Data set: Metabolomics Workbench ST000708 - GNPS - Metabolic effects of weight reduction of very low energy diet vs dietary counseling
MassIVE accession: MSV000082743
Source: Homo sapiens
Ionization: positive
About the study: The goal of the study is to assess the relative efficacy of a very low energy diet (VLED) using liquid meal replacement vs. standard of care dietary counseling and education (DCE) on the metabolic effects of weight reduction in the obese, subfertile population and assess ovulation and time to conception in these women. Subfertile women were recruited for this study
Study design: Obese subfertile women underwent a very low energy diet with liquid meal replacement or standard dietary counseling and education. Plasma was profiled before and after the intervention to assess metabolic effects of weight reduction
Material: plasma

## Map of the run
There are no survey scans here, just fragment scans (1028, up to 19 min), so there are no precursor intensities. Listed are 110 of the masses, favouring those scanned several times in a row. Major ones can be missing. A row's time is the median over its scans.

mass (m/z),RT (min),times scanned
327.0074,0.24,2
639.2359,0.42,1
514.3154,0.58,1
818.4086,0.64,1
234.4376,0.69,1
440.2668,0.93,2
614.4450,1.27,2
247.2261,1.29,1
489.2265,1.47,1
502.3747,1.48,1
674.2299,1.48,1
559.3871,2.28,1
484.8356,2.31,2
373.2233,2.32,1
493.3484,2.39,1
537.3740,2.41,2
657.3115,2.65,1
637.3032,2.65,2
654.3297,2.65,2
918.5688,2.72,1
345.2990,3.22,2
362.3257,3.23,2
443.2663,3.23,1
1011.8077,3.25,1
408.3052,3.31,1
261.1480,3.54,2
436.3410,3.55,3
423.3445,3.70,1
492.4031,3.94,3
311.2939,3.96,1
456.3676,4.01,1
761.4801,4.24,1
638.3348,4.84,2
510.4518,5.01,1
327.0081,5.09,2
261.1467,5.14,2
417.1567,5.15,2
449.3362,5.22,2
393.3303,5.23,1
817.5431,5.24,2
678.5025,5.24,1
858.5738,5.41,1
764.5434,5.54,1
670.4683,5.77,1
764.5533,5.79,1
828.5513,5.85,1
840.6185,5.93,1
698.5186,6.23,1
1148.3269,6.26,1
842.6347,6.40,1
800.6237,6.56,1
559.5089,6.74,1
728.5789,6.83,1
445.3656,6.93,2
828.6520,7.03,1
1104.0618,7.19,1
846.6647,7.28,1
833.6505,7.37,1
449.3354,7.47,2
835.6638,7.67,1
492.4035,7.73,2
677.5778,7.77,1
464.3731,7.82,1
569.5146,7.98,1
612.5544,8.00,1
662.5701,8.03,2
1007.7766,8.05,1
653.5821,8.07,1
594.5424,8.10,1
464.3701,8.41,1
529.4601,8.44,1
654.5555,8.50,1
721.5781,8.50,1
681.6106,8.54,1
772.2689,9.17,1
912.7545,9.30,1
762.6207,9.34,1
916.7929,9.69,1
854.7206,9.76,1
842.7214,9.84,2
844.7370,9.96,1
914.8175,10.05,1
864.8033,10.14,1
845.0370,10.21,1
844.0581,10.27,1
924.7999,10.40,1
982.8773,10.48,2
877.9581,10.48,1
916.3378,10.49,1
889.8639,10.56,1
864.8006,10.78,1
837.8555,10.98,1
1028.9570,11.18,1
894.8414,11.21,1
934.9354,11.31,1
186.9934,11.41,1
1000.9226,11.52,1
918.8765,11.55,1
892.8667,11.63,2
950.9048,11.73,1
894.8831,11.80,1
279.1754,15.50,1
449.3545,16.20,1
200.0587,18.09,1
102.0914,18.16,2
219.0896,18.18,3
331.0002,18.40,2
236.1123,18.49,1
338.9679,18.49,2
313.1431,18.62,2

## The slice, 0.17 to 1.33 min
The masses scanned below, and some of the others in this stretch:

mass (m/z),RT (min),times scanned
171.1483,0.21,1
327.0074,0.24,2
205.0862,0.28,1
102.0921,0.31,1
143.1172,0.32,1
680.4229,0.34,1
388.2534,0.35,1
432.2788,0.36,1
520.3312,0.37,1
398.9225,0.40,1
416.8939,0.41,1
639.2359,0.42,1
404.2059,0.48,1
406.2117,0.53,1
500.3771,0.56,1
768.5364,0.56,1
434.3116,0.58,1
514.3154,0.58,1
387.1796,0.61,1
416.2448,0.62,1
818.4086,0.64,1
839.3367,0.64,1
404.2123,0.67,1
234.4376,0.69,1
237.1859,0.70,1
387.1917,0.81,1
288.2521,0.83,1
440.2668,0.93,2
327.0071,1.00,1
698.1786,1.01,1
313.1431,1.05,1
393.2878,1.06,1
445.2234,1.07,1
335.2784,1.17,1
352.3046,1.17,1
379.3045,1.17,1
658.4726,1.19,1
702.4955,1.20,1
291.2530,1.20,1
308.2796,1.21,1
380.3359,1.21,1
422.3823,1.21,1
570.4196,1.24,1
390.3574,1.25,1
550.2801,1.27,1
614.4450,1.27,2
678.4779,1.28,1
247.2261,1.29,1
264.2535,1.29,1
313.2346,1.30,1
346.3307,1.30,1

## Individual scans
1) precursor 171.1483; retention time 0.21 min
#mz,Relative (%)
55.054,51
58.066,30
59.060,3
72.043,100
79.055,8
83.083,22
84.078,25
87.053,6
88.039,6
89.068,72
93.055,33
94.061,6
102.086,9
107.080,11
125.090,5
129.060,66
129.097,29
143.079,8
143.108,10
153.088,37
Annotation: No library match. No confident formula. Low-mass fragments fit 58.066 C3H8N+, 55.054 C4H7+.

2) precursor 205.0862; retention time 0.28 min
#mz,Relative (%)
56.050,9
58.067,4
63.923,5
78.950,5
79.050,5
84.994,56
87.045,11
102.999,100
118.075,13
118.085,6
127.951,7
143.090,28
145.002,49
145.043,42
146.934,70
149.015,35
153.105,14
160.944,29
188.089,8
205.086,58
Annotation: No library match. No confident formula. Low-mass fragments fit 87.045 C4H7O2+, 56.050 C3H6N+.

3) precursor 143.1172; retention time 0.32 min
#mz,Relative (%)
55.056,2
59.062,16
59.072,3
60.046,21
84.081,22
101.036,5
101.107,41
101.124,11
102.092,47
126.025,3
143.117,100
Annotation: Ion formula C7H15N2O+; adduct and structure open.
Assigned peaks: 84.081: C5H10N+; 101.107: C5H13N2+; 102.092: C5H12NO+; 143.117: C7H15N2O+ (precursor)

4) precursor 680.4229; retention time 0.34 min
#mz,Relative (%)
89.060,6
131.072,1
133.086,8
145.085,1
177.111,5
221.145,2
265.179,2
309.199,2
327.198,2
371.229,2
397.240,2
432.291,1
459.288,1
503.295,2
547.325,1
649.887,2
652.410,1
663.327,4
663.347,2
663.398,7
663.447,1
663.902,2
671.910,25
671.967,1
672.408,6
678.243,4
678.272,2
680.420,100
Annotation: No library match. No confident formula. Mass differences fit NH3 to 663.398. Low-mass fragments fit 89.060 C4H9O2+.

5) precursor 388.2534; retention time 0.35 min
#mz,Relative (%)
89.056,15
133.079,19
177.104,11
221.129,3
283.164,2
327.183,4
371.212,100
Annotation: Ion formula C16H38NO9+; adduct and structure open. This scan alone may not settle the call.

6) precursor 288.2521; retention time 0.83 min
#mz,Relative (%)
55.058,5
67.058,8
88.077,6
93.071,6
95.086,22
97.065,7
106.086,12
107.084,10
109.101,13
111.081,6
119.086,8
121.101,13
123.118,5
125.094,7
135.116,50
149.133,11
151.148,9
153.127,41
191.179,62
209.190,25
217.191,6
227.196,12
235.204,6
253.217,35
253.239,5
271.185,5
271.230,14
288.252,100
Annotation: Ion formula C16H34NO3+; adduct and structure open.
Assigned peaks: 95.086: C7H11+; 97.065: C6H9O+; 107.084: C8H11+; 109.101: C8H13+; 119.086: C9H11+; 121.101: C9H13+; 135.116: C10H15+; 149.133: C11H17+; 151.148: C11H19+; 153.127: C10H17O+; 191.179: C14H23+; 209.190: C14H25O+; 235.204: C16H27O+; 253.217: C16H29O2+; 288.252: C16H34NO3+ (precursor)

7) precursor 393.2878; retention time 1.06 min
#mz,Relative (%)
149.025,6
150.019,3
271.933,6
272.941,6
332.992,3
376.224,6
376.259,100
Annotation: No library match. Formula candidates: C21H37N4O3+ 0.50. Top candidate: [M+H]+ of C21H36N4O3.

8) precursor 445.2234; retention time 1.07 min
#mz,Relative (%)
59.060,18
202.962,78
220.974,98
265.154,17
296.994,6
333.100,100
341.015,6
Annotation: Ion formula C20H38NaO7S+; adduct and structure open.

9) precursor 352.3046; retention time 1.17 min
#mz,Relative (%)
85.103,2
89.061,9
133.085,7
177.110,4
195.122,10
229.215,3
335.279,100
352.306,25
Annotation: Ion C18H42NO5+, likely [M+NH4]+ of C18H38O5; structure open. Class: Organooxygen compounds.
Candidates for C18H38O5 [M+NH4]+, with the chance of each: 2-[2-[2-(2-decoxyethoxy)ethoxy]ethoxy]ethanol, CCCCCCCCCCOCCOCCOCCOCCO (0.49); 2-[2-[2-[2-(8-methylnonoxy)ethoxy]ethoxy]ethoxy]ethanol, CC(C)CCCCCCCOCCOCCOCCOCCO (0.04); other (0.47)
Assigned peaks: 195.122: C8H19O5+; 335.279: C18H39O5+; 352.306: C18H42NO5+ (precursor)

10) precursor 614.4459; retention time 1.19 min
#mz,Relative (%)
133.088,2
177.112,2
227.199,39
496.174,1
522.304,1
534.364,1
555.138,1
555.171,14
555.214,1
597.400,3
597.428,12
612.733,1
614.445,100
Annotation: Tentatively CCCCCCCCCCCC(=O)OCCOCCOCCOCCOCCOCCOCCOCCOCCO or a related isomer (C30H60O11, [M+NH4]+).
Assigned peaks: 177.112: C8H17O4+; 227.199: C14H27O2+; 614.445: C30H64NO11+ (precursor)

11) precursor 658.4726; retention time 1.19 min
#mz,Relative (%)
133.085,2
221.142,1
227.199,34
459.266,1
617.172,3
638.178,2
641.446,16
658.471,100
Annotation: [M+NH4]+ of C32H64O12; probably CCCCCCCCCCCC(=O)OCCOCCOCCOCCOCCOCCOCCOCCOCCOCCO or a near isomer. Class: Fatty Acyls.
Assigned peaks: 133.085: C6H13O3+; 227.199: C14H27O2+; 641.446: C32H65O12+; 658.471: C32H68NO12+ (precursor)

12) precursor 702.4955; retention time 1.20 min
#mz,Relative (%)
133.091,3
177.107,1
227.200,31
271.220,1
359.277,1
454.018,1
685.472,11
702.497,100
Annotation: [M+NH4]+ of C34H68O13; probably CCCCCCCCCCCC(=O)OCCOCCOCCOCCOCCOCCOCCOCCOCCOCCOCCO or a near isomer.
Assigned peaks: 227.200: C14H27O2+; 685.472: C34H69O13+; 702.497: C34H72NO13+ (precursor)

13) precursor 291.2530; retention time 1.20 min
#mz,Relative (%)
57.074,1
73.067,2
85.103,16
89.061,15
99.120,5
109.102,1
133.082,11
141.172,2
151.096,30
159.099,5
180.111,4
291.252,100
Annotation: Tentative composition C16H35O4+. This scan alone may not settle the call.

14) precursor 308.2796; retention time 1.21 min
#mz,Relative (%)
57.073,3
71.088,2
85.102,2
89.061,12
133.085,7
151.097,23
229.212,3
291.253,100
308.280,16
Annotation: Tentative composition C16H38NO4+.
Candidates for C16H34O4 [M+NH4]+, with the chance of each: 2-[2-(2-decoxyethoxy)ethoxy]ethanol, CCCCCCCCCCOCCOCCOCCO (0.20); 2-[2-[2-(3-methylnonoxy)ethoxy]ethoxy]ethanol, CCCCCCC(C)CCOCCOCCOCCO (0.04); 2-[2-[2-(8-methylnonoxy)ethoxy]ethoxy]ethanol, CC(C)CCCCCCCOCCOCCOCCO (0.04); 2-[2-[2-(2-methylnonoxy)ethoxy]ethoxy]ethanol, CCCCCCCC(C)COCCOCCOCCO (0.03); other (0.69)
Assigned peaks: 151.097: C6H15O4+; 291.253: C16H35O4+; 308.280: C16H38NO4+ (precursor)

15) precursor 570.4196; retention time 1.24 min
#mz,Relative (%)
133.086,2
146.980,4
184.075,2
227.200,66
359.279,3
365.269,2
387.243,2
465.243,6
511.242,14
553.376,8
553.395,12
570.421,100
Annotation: Tentatively CCCCCCCCCCCC(=O)OCCOCCOCCOCCOCCOCCOCCOCCO or a related isomer (C28H56O10, [M+NH4]+).
Assigned peaks: 227.200: C14H27O2+; 553.395: C28H57O10+; 570.421: C28H60NO10+ (precursor)

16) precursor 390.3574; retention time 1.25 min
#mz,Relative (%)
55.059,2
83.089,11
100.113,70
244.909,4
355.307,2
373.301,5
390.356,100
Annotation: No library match. Formula candidates: C22H48NO4+ 0.37. Low-mass fragments fit 100.113 C6H14N+.

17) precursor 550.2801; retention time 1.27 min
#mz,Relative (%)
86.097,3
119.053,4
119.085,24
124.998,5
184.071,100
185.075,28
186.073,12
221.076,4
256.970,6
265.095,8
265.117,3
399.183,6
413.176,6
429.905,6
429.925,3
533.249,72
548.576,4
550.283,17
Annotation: Tentative composition C27H44NNaO7P+. The selected precursor is its M+2 isotope peak.

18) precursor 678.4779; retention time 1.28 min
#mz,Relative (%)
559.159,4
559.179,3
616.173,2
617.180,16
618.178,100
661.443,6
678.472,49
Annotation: Tentative composition C35H68NO11+. Some main peaks are unassigned, so the spectrum may be mixed.

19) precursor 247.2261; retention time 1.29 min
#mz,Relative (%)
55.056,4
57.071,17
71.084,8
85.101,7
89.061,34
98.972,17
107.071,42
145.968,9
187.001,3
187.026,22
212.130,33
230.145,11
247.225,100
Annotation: Ion formula C14H31O3+; adduct and structure open. Another ion of the same compound would help confirm this.

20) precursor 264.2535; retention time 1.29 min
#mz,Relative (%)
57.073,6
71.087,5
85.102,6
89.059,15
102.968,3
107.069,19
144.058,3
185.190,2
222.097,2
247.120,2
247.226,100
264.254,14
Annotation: Ion C14H34NO3+, likely [M+NH4]+ of C14H30O3; structure open.
Candidates for C14H30O3 [M+NH4]+, with the chance of each: 2-(2-decoxyethoxy)ethanol, CCCCCCCCCCOCCOCCO (0.42); 2-[2-(8-methylnonoxy)ethoxy]ethanol, CC(C)CCCCCCCOCCOCCO (0.05); 2-[2-(3-methylnonoxy)ethoxy]ethanol, CCCCCCC(C)CCOCCOCCO (0.04); 2-[2-(7-methylnonoxy)ethoxy]ethanol, CCC(C)CCCCCCOCCOCCO (0.03); other (0.46)
Assigned peaks: 85.102: C6H13+; 107.069: C4H11O3+; 247.226: C14H31O3+; 264.254: C14H34NO3+ (precursor)

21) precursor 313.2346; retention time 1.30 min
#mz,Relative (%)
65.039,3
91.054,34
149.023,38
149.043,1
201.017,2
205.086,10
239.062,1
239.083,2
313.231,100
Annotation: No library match. No confident formula. Low-mass fragments fit 91.054 C7H7+, 65.039 C5H5+.

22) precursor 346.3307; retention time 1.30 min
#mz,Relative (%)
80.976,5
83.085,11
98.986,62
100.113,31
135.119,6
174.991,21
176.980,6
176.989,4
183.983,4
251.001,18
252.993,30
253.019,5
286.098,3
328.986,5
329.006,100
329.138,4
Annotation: Tentative composition C20H44NO3+. Some main peaks are unassigned, so the spectrum may be mixed.

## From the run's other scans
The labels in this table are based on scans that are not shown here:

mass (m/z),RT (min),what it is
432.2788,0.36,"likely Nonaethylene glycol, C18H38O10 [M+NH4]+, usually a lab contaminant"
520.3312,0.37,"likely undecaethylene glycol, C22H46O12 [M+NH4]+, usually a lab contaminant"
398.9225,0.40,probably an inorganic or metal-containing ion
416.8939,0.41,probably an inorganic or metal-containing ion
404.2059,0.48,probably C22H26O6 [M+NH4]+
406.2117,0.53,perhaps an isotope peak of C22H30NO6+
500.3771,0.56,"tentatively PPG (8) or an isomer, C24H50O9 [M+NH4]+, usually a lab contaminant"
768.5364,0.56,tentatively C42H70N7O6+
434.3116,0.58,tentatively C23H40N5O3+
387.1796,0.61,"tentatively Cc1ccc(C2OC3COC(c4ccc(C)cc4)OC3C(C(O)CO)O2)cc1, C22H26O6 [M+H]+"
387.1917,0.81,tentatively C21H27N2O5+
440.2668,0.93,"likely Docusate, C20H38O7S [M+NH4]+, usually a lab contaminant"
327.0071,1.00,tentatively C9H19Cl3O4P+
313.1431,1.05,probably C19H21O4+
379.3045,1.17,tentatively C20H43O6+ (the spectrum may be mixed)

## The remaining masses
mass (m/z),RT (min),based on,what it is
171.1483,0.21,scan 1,no label
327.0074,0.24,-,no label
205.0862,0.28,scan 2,no label
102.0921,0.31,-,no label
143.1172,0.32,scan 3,C7H15N2O+
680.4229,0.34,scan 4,no label
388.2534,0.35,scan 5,probably C16H38NO9+
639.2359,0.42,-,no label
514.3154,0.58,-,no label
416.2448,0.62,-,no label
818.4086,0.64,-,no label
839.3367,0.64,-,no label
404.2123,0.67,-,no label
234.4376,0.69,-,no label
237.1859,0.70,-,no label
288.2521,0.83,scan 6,C16H34NO3+
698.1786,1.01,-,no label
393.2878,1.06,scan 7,no label
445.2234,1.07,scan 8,probably C20H38NaO7S+
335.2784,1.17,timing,probably [M+H]+ of the molecule that gives 352.3046 (C18H38O5)
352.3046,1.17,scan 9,probably C18H38O5 [M+NH4]+
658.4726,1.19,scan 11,"likely CCCCCCCCCCCC(=O)OCCOCCOCCOCCOCCOCCOCCOCCOCCOCCO or an isomer, C32H64O12 [M+NH4]+, usually a lab contaminant"
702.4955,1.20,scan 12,"likely CCCCCCCCCCCC(=O)OCCOCCOCCOCCOCCOCCOCCOCCOCCOCCOCCO or an isomer, C34H68O13 [M+NH4]+, usually a lab contaminant"
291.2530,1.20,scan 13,tentatively C16H35O4+
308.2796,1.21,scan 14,tentatively C16H38NO4+
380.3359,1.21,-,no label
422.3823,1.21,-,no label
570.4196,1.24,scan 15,"tentatively CCCCCCCCCCCC(=O)OCCOCCOCCOCCOCCOCCOCCOCCO or an isomer, C28H56O10 [M+NH4]+, usually a lab contaminant"
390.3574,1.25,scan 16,no label
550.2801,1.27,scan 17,perhaps an isotope peak of C27H44NNaO7P+
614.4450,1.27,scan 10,"tentatively CCCCCCCCCCCC(=O)OCCOCCOCCOCCOCCOCCOCCOCCOCCO or an isomer, C30H60O11 [M+NH4]+, usually a lab contaminant"
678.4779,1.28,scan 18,tentatively C35H68NO11+ (the spectrum may be mixed)
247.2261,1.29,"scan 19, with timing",probably [M+H]+ of the molecule that gives 264.2535 (C14H30O3)
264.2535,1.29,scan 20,probably C14H30O3 [M+NH4]+
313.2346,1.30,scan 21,no label
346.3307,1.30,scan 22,tentatively C20H44NO3+ (the spectrum may be mixed)

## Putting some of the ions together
- At 1.17 min, 2 masses probably come from one molecule, C18H38O5: 352.3046 [M+NH4]+ and 335.2784 [M+H]+.
- At 1.29 min, 2 masses probably come from one molecule, C14H30O3: 264.2535 [M+NH4]+ and 247.2261 [M+H]+.